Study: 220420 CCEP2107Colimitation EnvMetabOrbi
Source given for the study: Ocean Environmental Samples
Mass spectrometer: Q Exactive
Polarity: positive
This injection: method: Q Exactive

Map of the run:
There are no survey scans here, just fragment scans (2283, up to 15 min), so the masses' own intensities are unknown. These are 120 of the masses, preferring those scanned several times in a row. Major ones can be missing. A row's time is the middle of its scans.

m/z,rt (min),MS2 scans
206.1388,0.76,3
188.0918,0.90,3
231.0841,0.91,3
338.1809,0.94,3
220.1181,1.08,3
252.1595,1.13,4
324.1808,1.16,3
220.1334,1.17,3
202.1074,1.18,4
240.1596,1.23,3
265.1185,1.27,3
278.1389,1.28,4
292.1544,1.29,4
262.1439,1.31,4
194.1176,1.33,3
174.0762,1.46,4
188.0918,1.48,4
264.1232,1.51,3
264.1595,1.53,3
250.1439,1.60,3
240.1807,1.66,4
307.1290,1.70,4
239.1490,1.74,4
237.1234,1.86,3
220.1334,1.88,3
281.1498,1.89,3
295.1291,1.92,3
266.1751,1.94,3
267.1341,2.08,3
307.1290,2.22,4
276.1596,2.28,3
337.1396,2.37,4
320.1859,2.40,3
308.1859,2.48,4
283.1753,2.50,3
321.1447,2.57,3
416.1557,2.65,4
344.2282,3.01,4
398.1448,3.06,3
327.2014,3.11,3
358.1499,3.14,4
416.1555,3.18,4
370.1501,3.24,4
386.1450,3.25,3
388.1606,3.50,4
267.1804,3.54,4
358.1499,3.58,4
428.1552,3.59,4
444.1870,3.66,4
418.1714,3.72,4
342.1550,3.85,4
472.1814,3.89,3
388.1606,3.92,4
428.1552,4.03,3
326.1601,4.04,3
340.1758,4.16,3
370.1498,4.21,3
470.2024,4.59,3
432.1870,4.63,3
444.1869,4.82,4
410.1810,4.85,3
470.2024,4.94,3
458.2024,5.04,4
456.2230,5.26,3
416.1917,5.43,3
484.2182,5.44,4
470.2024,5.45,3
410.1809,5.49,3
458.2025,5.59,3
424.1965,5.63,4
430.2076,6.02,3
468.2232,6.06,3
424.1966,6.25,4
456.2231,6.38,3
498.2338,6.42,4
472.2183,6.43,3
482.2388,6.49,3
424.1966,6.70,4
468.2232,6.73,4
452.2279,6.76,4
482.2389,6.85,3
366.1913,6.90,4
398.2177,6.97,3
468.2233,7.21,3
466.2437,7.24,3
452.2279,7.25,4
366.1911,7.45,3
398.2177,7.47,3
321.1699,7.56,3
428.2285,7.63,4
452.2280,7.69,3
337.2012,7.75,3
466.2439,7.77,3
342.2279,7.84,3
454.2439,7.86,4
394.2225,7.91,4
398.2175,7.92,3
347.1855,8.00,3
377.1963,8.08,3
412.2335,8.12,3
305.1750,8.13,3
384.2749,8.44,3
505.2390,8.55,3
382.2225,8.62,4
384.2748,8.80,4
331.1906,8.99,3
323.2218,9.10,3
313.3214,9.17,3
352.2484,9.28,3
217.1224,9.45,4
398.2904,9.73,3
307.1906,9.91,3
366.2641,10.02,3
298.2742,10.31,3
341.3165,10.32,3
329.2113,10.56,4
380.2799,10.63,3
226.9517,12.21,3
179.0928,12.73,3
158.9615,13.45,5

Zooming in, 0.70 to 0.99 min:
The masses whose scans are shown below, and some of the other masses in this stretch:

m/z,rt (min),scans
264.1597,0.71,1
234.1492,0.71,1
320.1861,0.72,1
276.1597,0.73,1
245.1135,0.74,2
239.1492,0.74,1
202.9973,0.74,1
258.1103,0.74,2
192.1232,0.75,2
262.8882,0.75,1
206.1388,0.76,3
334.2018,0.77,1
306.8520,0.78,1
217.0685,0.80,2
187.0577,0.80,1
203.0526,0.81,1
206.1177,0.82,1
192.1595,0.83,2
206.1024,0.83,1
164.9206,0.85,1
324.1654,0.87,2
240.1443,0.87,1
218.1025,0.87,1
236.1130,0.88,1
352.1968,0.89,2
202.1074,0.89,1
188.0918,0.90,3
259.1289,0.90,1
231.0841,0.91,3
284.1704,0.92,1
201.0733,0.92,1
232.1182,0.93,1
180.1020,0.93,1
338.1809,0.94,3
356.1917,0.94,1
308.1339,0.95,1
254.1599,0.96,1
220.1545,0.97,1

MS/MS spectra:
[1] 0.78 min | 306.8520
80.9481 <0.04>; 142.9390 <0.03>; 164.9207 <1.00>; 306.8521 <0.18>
Likely inorganic or metal-containing ion. Estimated probability 0.80.

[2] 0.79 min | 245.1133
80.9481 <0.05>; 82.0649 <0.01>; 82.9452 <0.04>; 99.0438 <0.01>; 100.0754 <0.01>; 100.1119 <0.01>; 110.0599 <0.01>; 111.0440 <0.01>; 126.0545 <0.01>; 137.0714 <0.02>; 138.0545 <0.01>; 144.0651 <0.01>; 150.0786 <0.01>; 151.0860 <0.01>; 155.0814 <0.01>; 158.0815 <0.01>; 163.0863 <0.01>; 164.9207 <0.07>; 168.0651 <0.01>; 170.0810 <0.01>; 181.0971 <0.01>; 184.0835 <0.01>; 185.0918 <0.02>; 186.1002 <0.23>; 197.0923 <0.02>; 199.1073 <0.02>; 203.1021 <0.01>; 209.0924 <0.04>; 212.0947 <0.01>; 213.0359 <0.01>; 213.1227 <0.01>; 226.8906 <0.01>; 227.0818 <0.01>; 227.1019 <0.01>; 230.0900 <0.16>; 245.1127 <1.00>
[M+H]+ of C10H16N2O5; probably palythine, COC1C(=N)CC(O)(CO)CC1=NCC(=O)O or a near isomer. Estimated probability 0.71. Likely class: Carboxylic acids and derivatives.
Candidates for C10H16N2O5 [M+H]+, with the chance of each:
palythine, COC1C(=N)CC(O)(CO)CC1=NCC(=O)O (0.41)
other (0.59)
Assigned peaks:
99.0438 C5H7O2+
110.0599 C6H8NO+
126.0545 C6H8NO2+
137.0714 C7H9N2O+
144.0651 C6H10NO3+
151.0860 C8H11N2O+ (C2H6O4 lost)
170.0810 C8H12NO3+ (C2H5NO2 lost)
181.0971 C9H13N2O2+ (CH2O2 + H2O lost)
185.0918 C8H13N2O3+ (C2H4O2 lost)
197.0923 C9H13N2O3+ (CH4O2 lost)
199.1073 C9H15N2O3+ (CH2O2 lost)
203.1021 C8H15N2O4+ (C2H2O lost)
209.0924 C10H13N2O3+ (2 H2O lost)
227.1019 C10H15N2O4+ (H2O lost)
230.0900 C9H14N2O5+•
245.1127 precursor

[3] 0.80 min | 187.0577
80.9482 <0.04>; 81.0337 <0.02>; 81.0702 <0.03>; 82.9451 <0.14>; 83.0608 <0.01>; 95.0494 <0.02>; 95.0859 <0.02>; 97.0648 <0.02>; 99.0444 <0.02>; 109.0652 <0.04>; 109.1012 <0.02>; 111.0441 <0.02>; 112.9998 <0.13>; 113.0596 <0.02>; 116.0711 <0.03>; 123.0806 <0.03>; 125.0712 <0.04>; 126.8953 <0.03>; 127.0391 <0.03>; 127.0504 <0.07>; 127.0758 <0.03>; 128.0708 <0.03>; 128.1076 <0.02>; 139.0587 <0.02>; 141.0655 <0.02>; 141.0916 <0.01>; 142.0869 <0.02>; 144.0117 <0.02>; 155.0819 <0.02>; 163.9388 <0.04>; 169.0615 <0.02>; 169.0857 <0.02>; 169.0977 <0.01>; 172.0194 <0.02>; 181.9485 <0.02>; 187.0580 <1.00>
Best ion formula, uncertain: C6H12NaO5+. A better scan would help confirm this.

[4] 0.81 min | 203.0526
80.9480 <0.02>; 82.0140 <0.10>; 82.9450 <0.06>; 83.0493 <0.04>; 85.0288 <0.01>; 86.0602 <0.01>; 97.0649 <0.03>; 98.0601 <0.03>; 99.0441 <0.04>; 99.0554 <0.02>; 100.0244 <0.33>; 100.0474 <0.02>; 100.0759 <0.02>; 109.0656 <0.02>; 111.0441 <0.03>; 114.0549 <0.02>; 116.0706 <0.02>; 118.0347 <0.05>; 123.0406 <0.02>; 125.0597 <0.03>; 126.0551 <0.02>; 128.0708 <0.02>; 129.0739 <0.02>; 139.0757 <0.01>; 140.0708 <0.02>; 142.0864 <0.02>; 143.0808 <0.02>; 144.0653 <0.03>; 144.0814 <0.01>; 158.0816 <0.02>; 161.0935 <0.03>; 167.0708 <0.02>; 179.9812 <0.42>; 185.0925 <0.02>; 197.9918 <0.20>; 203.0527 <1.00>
Best ion formula, uncertain: C6H12NaO6+. A better scan would help confirm this.

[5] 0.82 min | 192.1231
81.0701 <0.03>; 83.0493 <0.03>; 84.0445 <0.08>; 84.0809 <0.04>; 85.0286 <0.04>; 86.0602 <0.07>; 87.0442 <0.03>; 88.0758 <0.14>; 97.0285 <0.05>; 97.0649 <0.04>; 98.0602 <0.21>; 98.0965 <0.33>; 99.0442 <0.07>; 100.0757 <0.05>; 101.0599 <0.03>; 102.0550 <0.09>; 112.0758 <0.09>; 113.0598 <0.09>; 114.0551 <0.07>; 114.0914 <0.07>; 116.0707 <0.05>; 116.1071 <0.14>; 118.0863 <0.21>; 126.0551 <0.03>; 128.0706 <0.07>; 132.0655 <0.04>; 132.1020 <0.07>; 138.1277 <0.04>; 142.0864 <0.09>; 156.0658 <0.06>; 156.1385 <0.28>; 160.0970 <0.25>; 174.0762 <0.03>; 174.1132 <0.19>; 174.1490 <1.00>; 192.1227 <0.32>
C8H18NO4+; most likely C8H17NO4 as [M+H]+. No structure assigned. Estimated probability 0.95.
Assigned peaks:
84.0445 C4H6NO+
84.0809 C5H10N+
86.0602 C4H8NO+
88.0758 C4H10NO+
97.0285 C5H5O2+
97.0649 C6H9O+
98.0602 C5H8NO+
98.0965 C6H12N+ (C2H6O4 lost)
99.0442 C5H7O2+
100.0757 C5H10NO+ (C3H8O3 lost)
102.0550 C4H8NO2+ (C4H10O2 lost)
112.0758 C6H10NO+
113.0598 C6H9O2+
114.0551 C5H8NO2+
114.0914 C6H12NO+ (C2H6O3 lost)
116.0707 C5H10NO2+ (C3H8O2 lost)
116.1071 C6H14NO+ (C2H4O3 lost)
118.0863 C5H12NO2+ (C3H6O2 lost)
128.0706 C6H10NO2+
132.1020 C6H14NO2+ (C2H4O2 lost)
142.0864 C7H12NO2+
160.0970 C7H14NO3+ (CH4O lost)
174.1132 C8H16NO3+ (H2O lost)
192.1227 precursor

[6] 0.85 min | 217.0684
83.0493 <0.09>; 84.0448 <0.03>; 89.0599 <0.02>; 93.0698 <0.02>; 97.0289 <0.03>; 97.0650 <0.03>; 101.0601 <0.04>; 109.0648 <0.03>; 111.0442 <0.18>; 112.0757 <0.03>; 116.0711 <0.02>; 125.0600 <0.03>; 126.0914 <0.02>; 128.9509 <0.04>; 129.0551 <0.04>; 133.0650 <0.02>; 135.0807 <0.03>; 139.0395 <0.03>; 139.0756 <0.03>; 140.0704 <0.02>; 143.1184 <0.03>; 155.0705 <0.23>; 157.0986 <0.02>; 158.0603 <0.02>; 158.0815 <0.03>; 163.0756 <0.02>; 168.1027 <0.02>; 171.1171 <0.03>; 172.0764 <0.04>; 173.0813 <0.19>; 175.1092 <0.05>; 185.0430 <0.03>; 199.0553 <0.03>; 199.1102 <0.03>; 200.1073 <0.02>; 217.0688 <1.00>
C7H14NaO6+; most likely C7H14O6 as [M+Na]+. No structure assigned.

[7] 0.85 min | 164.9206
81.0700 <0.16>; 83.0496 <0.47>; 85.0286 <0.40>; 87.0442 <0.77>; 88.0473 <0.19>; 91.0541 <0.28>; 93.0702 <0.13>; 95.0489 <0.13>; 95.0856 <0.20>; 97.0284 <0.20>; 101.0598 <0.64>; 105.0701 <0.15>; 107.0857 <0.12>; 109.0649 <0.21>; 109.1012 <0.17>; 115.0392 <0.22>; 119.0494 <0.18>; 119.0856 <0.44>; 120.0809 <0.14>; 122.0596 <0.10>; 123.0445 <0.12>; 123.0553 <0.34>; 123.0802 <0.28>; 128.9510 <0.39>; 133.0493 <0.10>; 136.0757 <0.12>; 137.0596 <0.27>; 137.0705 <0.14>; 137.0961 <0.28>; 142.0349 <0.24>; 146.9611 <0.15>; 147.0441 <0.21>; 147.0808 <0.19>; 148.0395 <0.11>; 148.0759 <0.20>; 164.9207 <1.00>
No formula scored well. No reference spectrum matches.

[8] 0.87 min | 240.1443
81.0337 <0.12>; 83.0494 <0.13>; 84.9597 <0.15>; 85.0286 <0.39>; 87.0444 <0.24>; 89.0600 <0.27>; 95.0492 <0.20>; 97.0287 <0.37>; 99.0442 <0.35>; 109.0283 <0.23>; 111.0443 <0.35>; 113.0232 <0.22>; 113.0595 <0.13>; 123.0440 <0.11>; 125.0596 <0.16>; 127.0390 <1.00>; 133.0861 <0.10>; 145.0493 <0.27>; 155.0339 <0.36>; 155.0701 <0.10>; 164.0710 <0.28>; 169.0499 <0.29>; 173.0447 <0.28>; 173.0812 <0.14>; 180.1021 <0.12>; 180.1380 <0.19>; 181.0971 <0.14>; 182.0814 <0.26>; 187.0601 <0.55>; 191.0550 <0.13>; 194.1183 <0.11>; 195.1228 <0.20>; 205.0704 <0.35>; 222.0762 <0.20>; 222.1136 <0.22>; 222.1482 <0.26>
Best ion formula, uncertain: C9H22NO6+. This spectrum alone may not be enough to confirm it. Estimated probability 0.80.
Assigned peaks:
81.0337 C5H5O+
83.0494 C5H7O+
85.0286 C4H5O2+
87.0444 C4H7O2+
89.0600 C4H9O2+
95.0492 C6H7O+
97.0287 C5H5O2+
99.0442 C5H7O2+
109.0283 C6H5O2+
111.0443 C6H7O2+
113.0232 C5H5O3+
113.0595 C6H9O2+
123.0440 C7H7O2+
125.0596 C7H9O2+
127.0390 C6H7O3+
133.0861 C6H13O3+
145.0493 C6H9O4+
155.0701 C8H11O3+
173.0812 C8H13O4+
195.1228 C8H19O5+ (CH3NO lost)

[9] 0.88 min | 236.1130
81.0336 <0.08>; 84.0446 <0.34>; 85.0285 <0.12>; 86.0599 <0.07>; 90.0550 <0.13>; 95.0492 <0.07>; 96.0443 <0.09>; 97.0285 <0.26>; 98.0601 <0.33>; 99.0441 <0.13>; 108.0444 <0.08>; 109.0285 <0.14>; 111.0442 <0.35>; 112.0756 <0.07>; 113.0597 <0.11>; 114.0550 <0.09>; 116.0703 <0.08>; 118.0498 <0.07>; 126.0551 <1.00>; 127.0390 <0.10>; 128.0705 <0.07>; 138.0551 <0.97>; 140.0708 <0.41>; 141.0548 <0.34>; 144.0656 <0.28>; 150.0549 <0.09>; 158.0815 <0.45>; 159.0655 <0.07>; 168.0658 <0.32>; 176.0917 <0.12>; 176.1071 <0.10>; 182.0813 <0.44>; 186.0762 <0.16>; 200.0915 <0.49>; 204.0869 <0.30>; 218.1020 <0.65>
[M+H]+ of C9H17NO6; probably Methyl 2-acetamido-2-deoxy-glucopyranoside, COC1OC(CO)C(O)C(O)C1NC(C)=O or a near isomer. Estimated probability 0.75. Likely class: Organooxygen compounds.
Assigned peaks:
81.0336 C5H5O+
84.0446 C4H6NO+
85.0285 C4H5O2+
86.0599 C4H8NO+
90.0550 C3H8NO2+
95.0492 C6H7O+
96.0443 C5H6NO+
97.0285 C5H5O2+
98.0601 C5H8NO+
99.0441 C5H7O2+
108.0444 C6H6NO+
109.0285 C6H5O2+
111.0442 C6H7O2+
112.0756 C6H10NO+
113.0597 C6H9O2+
114.0550 C5H8NO2+
116.0703 C5H10NO2+
118.0498 C4H8NO3+
126.0551 C6H8NO2+
127.0390 C6H7O3+
128.0705 C6H10NO2+
138.0551 C7H8NO2+
140.0708 C7H10NO2+
141.0548 C7H9O3+
144.0656 C6H10NO3+ (C3H8O3 lost)
150.0549 C8H8NO2+
158.0815 C7H12NO3+ (C2H6O3 lost)
159.0655 C7H11O4+ (C2H7NO2 lost)
168.0658 C8H10NO3+
176.0917 C7H14NO4+ (C2H4O2 lost)
182.0813 C9H12NO3+ (3 H2O lost)
186.0762 C8H12NO4+
200.0915 C9H14NO4+ (2 H2O lost)
204.0869 C8H14NO5+ (CH4O lost)
218.1020 C9H16NO5+ (H2O lost)

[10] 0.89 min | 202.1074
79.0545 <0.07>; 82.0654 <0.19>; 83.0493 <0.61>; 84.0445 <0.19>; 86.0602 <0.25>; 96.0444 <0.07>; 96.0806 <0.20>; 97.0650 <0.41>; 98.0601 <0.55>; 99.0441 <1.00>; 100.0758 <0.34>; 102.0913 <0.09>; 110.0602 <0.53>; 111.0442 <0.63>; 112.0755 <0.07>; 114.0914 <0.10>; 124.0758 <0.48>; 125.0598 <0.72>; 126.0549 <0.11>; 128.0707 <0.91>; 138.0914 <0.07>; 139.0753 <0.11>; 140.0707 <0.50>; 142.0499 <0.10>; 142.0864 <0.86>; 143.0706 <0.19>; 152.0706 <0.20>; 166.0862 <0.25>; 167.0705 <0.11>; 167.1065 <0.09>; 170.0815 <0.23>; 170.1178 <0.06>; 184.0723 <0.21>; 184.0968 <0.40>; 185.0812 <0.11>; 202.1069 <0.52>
Ion formula C9H16NO4+; adduct and structure open. Estimated probability 1.00.
Assigned peaks:
79.0545 C6H7+
82.0654 C5H8N+
83.0493 C5H7O+
84.0445 C4H6NO+
86.0602 C4H8NO+
96.0444 C5H6NO+
96.0806 C6H10N+
97.0650 C6H9O+
98.0601 C5H8NO+
99.0441 C5H7O2+
100.0758 C5H10NO+
102.0913 C5H12NO+
110.0602 C6H8NO+ (C3H8O3 lost)
111.0442 C6H7O2+ (C3H9NO2 lost)
112.0755 C6H10NO+ (C3H6O3 lost)
114.0914 C6H12NO+ (C3H4O3 lost)
124.0758 C7H10NO+ (C2H6O3 lost)
125.0598 C7H9O2+ (C2H7NO2 lost)
126.0549 C6H8NO2+ (C3H8O2 lost)
128.0707 C6H10NO2+ (C3H6O2 lost)
138.0914 C8H12NO+ (CH2O2 + H2O lost)
139.0753 C8H11O2+ (CH5NO2 lost)
140.0707 C7H10NO2+ (C2H6O2 lost)
142.0499 C6H8NO3+ (C3H8O lost)
142.0864 C7H12NO2+ (C2H4O2 lost)
143.0706 C7H11O3+ (C2H5NO lost)
152.0706 C8H10NO2+
166.0862 C9H12NO2+ (2 H2O lost)
167.0705 C9H11O3+ (H2O + NH3 lost)
170.0815 C8H12NO3+ (CH4O lost)
184.0968 C9H14NO3+ (H2O lost)
185.0812 C9H13O4+ (NH3 lost)
202.1069 precursor

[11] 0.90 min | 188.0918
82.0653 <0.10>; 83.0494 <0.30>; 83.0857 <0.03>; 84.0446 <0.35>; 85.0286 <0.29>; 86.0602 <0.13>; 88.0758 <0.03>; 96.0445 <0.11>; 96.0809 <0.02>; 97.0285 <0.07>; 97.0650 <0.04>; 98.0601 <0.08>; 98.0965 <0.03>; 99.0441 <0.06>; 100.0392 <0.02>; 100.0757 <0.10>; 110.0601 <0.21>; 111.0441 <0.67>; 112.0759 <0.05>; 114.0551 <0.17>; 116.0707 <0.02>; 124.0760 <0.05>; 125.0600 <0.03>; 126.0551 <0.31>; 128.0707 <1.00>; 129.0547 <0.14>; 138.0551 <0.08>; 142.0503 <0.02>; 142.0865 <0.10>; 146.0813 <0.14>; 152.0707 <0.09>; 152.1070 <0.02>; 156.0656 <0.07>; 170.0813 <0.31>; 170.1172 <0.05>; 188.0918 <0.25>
Ion formula C8H14NO4+; adduct and structure open. Estimated probability 1.00. Likely class: Organooxygen compounds.
Assigned peaks:
82.0653 C5H8N+
83.0494 C5H7O+
84.0446 C4H6NO+
85.0286 C4H5O2+
86.0602 C4H8NO+
96.0445 C5H6NO+ (C3H8O3 lost)
97.0285 C5H5O2+ (C3H9NO2 lost)
97.0650 C6H9O+ (C2H5NO3 lost)
98.0601 C5H8NO+ (C3H6O3 lost)
99.0441 C5H7O2+ (C3H7NO2 lost)
100.0757 C5H10NO+ (C3H4O3 lost)
110.0601 C6H8NO+ (C2H6O3 lost)
111.0441 C6H7O2+ (C2H7NO2 lost)
112.0759 C6H10NO+ (C2H4O3 lost)
114.0551 C5H8NO2+ (C3H6O2 lost)
124.0760 C7H10NO+ (CH2O2 + H2O lost)
126.0551 C6H8NO2+ (C2H6O2 lost)
128.0707 C6H10NO2+ (C2H4O2 lost)
129.0547 C6H9O3+ (C2H5NO lost)
138.0551 C7H8NO2+
142.0865 C7H12NO2+ (CH2O2 lost)
146.0813 C6H12NO3+ (C2H2O lost)
152.0707 C8H10NO2+ (2 H2O lost)
156.0656 C7H10NO3+ (CH4O lost)
170.0813 C8H12NO3+ (H2O lost)
188.0918 precursor

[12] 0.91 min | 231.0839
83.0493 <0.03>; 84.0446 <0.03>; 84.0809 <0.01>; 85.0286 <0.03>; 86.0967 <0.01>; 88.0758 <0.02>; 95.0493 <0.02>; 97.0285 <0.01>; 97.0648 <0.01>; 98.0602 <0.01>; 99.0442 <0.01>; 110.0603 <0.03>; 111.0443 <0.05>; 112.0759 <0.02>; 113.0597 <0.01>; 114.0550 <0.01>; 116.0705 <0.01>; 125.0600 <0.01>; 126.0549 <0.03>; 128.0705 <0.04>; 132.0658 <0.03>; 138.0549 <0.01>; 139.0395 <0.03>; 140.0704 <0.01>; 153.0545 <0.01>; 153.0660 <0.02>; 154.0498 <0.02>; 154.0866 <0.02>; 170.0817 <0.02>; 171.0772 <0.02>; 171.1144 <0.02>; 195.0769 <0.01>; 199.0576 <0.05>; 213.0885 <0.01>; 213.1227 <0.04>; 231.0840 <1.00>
Losses from the precursor: CH4O to 199.0576. Small ions: 154.0866 C8H12NO2+, 154.0498 C7H8NO3+, 153.0660 C7H9N2O2+, 140.0704 C7H10NO2+, 138.0549 C7H8NO2+, 128.0705 C6H10NO2+, 126.0549 C6H8NO2+, 114.0550 C5H8NO2+, 112.0759 C6H10NO+, 110.0603 C6H8NO+, 98.0602 C5H8NO+, 95.0493 C6H7O+, 88.0758 C4H10NO+, 84.0809 C5H10N+, 84.0446 C4H6NO+. No formula scored well. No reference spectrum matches.

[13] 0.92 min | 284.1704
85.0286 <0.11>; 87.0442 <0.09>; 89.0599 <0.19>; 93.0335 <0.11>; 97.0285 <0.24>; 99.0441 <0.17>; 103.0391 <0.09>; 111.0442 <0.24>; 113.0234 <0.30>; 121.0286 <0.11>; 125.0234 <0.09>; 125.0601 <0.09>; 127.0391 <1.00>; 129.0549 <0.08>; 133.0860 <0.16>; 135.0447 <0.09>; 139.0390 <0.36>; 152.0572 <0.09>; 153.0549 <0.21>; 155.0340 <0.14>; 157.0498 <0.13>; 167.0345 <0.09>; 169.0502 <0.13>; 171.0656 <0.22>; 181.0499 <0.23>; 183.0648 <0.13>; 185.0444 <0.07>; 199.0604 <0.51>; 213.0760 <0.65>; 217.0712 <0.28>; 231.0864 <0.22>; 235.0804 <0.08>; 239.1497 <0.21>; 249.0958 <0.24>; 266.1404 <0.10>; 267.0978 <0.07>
C11H26NO7+; most likely C11H22O7 as [M+NH4]+. No structure assigned. A better scan would help confirm this. Estimated probability 0.92.
Candidates for C11H22O7 [M+NH4]+, with the chance of each:
O=COCCOCCOCCOCCOCCO (in silico) (0.18)
other (0.82)
Assigned peaks:
85.0286 C4H5O2+
87.0442 C4H7O2+
89.0599 C4H9O2+
93.0335 C6H5O+
97.0285 C5H5O2+
99.0441 C5H7O2+
103.0391 C4H7O3+
111.0442 C6H7O2+
113.0234 C5H5O3+
121.0286 C7H5O2+
125.0234 C6H5O3+
125.0601 C7H9O2+
127.0391 C6H7O3+
129.0549 C6H9O3+
133.0860 C6H13O3+
135.0447 C8H7O2+
139.0390 C7H7O3+
153.0549 C8H9O3+
155.0340 C7H7O4+
171.0656 C8H11O4+
239.1497 C10H23O6+ (CH3NO lost)

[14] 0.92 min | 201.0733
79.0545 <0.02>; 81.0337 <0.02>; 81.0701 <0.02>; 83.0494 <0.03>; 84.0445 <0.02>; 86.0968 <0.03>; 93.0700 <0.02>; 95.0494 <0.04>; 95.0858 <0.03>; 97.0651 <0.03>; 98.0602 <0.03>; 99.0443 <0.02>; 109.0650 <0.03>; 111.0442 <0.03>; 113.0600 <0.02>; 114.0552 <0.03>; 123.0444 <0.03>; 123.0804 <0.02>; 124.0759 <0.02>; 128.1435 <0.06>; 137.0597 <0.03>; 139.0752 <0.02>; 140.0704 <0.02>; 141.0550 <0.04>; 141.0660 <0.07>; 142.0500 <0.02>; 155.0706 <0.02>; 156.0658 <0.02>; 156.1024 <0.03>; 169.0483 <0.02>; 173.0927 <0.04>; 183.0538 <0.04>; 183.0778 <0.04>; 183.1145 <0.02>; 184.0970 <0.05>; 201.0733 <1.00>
Losses from the precursor: CH4O to 169.0483. Small ions: 156.0658 C7H10NO3+, 142.0500 C6H8NO3+, 141.0660 C6H9N2O2+, 124.0759 C7H10NO+, 98.0602 C5H8NO+, 84.0445 C4H6NO+. No formula scored well. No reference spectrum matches.

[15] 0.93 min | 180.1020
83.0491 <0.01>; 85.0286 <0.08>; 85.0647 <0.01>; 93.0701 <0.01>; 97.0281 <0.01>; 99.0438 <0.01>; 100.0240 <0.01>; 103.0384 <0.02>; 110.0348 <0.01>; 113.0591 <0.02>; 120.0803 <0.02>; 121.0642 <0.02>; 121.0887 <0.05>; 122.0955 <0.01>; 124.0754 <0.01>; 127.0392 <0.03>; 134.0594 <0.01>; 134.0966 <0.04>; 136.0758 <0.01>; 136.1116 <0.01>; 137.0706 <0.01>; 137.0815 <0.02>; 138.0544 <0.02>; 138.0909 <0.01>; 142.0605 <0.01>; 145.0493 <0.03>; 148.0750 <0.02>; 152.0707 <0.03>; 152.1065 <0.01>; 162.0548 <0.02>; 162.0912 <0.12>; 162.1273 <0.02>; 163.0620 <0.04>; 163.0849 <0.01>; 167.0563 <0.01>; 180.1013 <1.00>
Losses from the precursor: H2O to 162.0912, C2H4 to 152.0707, C3H6 to 138.0544, CH2O2 to 134.0966. Candidate ion formulas, none certain: C10H14NO2+, score 0.84. Top candidate: [M+H]+ of C10H13NO2. If C10H14NO2+: fragment formulas: 162.0912 C10H12NO+, 152.1065 C9H14NO+, 152.0707 C8H10NO2+, 148.0750 C9H10NO+, 138.0909 C8H12NO+, 138.0544 C7H8NO2+, 136.1116 C9H14N+, 136.0758 C8H10NO+, 134.0966 C9H12N+, 134.0594 C8H8NO+, 124.0754 C7H10NO+, 121.0642 C8H9O+, 120.0803 C8H10N+, 113.0591 C6H9O2+, 99.0438 C5H7O2+, 97.0281 C5H5O2+, 93.0701 C7H9+, 85.0647 C5H9O+, 85.0286 C4H5O2+, 83.0491 C5H7O+. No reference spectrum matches.

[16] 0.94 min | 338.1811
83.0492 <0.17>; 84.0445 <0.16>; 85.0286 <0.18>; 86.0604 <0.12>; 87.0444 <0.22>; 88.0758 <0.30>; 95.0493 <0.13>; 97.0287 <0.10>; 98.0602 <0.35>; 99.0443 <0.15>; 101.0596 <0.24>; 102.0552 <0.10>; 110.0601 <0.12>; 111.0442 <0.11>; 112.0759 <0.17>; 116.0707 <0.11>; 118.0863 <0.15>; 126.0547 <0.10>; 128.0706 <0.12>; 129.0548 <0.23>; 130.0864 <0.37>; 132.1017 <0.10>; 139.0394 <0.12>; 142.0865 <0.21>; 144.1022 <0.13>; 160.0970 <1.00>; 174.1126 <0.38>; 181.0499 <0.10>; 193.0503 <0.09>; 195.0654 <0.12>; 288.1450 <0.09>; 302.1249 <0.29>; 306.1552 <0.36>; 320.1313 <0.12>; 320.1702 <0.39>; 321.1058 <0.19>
Ion formula C14H28NO8+; adduct and structure open. Estimated probability 0.99.
Assigned peaks:
83.0492 C5H7O+
84.0445 C4H6NO+
85.0286 C4H5O2+
86.0604 C4H8NO+
87.0444 C4H7O2+
88.0758 C4H10NO+
95.0493 C6H7O+
97.0287 C5H5O2+
98.0602 C5H8NO+
99.0443 C5H7O2+
101.0596 C5H9O2+
102.0552 C4H8NO2+
110.0601 C6H8NO+
111.0442 C6H7O2+
112.0759 C6H10NO+
116.0707 C5H10NO2+
118.0863 C5H12NO2+
126.0547 C6H8NO2+
128.0706 C6H10NO2+
129.0548 C6H9O3+
130.0864 C6H12NO2+
132.1017 C6H14NO2+
139.0394 C7H7O3+
142.0865 C7H12NO2+
144.1022 C7H14NO2+
160.0970 C7H14NO3+
174.1126 C8H16NO3+
181.0499 C9H9O4+
288.1450 C13H22NO6+
306.1552 C13H24NO7+ (CH4O lost)
320.1702 C14H26NO7+ (H2O lost)

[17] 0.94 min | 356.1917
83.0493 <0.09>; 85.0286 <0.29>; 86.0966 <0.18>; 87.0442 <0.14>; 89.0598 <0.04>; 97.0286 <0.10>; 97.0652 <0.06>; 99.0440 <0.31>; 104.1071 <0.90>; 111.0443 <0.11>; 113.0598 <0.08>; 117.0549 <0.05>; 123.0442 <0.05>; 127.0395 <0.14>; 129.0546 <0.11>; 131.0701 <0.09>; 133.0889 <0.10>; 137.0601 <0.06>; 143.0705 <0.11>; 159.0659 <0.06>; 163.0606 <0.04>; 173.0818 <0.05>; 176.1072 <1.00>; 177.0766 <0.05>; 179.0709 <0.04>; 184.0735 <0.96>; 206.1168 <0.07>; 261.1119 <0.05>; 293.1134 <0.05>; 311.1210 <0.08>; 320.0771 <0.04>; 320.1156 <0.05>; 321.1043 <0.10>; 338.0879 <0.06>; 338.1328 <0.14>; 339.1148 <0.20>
Small ions: 143.0705 C7H11O3+, 137.0601 C8H9O2+, 131.0701 C6H11O3+, 129.0546 C6H9O3+, 127.0395 C6H7O3+, 113.0598 C6H9O2+, 111.0443 C6H7O2+, 104.1071 C5H14NO+, 99.0440 C5H7O2+, 97.0652 C6H9O+, 97.0286 C5H5O2+, 87.0442 C4H7O2+, 86.0966 C5H12N+, 85.0286 C4H5O2+, 83.0493 C5H7O+. No formula scored well. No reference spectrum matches.

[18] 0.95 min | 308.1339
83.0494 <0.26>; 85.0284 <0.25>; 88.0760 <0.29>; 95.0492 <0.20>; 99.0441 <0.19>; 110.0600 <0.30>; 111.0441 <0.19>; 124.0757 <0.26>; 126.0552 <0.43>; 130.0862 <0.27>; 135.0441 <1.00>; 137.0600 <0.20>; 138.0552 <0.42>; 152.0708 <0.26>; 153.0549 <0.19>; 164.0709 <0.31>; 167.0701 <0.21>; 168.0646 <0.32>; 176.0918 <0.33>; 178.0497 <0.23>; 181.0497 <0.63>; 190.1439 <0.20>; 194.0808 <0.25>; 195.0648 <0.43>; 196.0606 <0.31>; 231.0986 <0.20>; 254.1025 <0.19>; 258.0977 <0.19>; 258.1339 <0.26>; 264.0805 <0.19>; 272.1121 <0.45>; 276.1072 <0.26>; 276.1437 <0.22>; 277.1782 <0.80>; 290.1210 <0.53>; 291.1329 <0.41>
Best ion formula, uncertain: C12H22NO8+. Estimated probability 0.78.
Candidates for C12H21NO8 [M+H]+, with the chance of each:
CC(=O)NC1C(O)CC(O)(C(=O)O)CC1C(O)C(O)CO (0.13)
CC(=O)NC1C(O)CC(C)(C(=O)O)OC1C(O)C(O)CO (0.07)
CC(=O)NC1C(C)CC(O)(C(=O)O)OC1C(O)C(O)CO (0.05)
other (0.75)
Assigned peaks:
83.0494 C5H7O+
85.0284 C4H5O2+
88.0760 C4H10NO+
95.0492 C6H7O+
99.0441 C5H7O2+
110.0600 C6H8NO+
111.0441 C6H7O2+
124.0757 C7H10NO+
126.0552 C6H8NO2+
130.0862 C6H12NO2+
135.0441 C8H7O2+
137.0600 C8H9O2+
138.0552 C7H8NO2+
152.0708 C8H10NO2+
153.0549 C8H9O3+
164.0709 C9H10NO2+
167.0701 C9H11O3+
176.0918 C7H14NO4+
178.0497 C9H8NO3+
181.0497 C9H9O4+
190.1439 C9H20NO3+
194.0808 C10H12NO3+
195.0648 C10H11O4+
196.0606 C9H10NO4+
254.1025 C12H16NO5+ (3 H2O lost)
258.0977 C11H16NO6+
276.1072 C11H18NO7+ (CH4O lost)

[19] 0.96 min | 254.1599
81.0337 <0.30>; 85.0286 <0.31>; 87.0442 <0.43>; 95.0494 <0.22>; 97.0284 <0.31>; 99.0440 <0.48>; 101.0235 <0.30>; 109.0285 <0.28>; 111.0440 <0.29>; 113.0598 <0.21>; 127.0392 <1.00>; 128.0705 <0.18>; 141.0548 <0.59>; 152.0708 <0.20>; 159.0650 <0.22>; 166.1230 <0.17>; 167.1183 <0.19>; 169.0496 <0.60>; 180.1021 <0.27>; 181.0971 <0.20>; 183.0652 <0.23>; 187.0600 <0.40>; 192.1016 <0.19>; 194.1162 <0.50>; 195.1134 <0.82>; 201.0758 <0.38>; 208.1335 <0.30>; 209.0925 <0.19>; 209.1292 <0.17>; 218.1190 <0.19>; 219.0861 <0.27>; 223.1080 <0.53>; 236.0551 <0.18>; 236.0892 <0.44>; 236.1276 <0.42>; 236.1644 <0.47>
Best ion formula, uncertain: C10H24NO6+. This spectrum alone may not be enough to confirm it.

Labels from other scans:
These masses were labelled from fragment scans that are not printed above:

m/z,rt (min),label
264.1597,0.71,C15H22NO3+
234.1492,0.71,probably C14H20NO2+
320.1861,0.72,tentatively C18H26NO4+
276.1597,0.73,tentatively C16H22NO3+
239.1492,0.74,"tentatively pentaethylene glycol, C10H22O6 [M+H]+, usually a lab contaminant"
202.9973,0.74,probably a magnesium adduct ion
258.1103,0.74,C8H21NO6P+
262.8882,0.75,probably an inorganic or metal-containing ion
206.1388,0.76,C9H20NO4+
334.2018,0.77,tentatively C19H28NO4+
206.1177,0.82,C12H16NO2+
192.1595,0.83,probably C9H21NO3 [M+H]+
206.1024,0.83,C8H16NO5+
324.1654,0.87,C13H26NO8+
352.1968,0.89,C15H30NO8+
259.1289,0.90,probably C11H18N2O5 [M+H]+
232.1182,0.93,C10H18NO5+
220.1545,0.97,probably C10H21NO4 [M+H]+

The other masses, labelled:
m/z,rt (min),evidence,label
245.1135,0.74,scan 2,"likely palythine or an isomer, C10H16N2O5 [M+H]+"
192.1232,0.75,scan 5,probably C8H17NO4 [M+H]+
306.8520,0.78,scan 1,probably an inorganic or metal-containing ion
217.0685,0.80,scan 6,probably C7H14O6 [M+Na]+
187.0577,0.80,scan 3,tentatively C6H12NaO5+
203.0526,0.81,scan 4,tentatively C6H12NaO6+
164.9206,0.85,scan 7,unknown
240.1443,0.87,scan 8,tentatively C9H22NO6+
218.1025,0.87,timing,probably [M+H-H2O]+ of the molecule that gives 236.1130 (likely Methyl 2-acetamido-2-deoxy-glucopyranoside or an isomer)
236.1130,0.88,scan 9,"likely Methyl 2-acetamido-2-deoxy-glucopyranoside or an isomer, C9H17NO6 [M+H]+"
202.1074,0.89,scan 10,C9H16NO4+
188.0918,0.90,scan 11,C8H14NO4+
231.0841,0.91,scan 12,unknown
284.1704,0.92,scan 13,probably C11H22O7 [M+NH4]+
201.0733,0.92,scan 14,unknown
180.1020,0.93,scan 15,unknown
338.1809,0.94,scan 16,C14H28NO8+
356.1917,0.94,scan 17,unknown
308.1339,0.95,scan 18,tentatively C12H22NO8+
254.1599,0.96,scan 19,tentatively C10H24NO6+

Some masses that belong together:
- At 0.88 min, 2 masses probably come from one molecule, likely Methyl 2-acetamido-2-deoxy-glucopyranoside or an isomer (C9H17NO6): 236.1130 [M+H]+ and 218.1025 [M+H-H2O]+.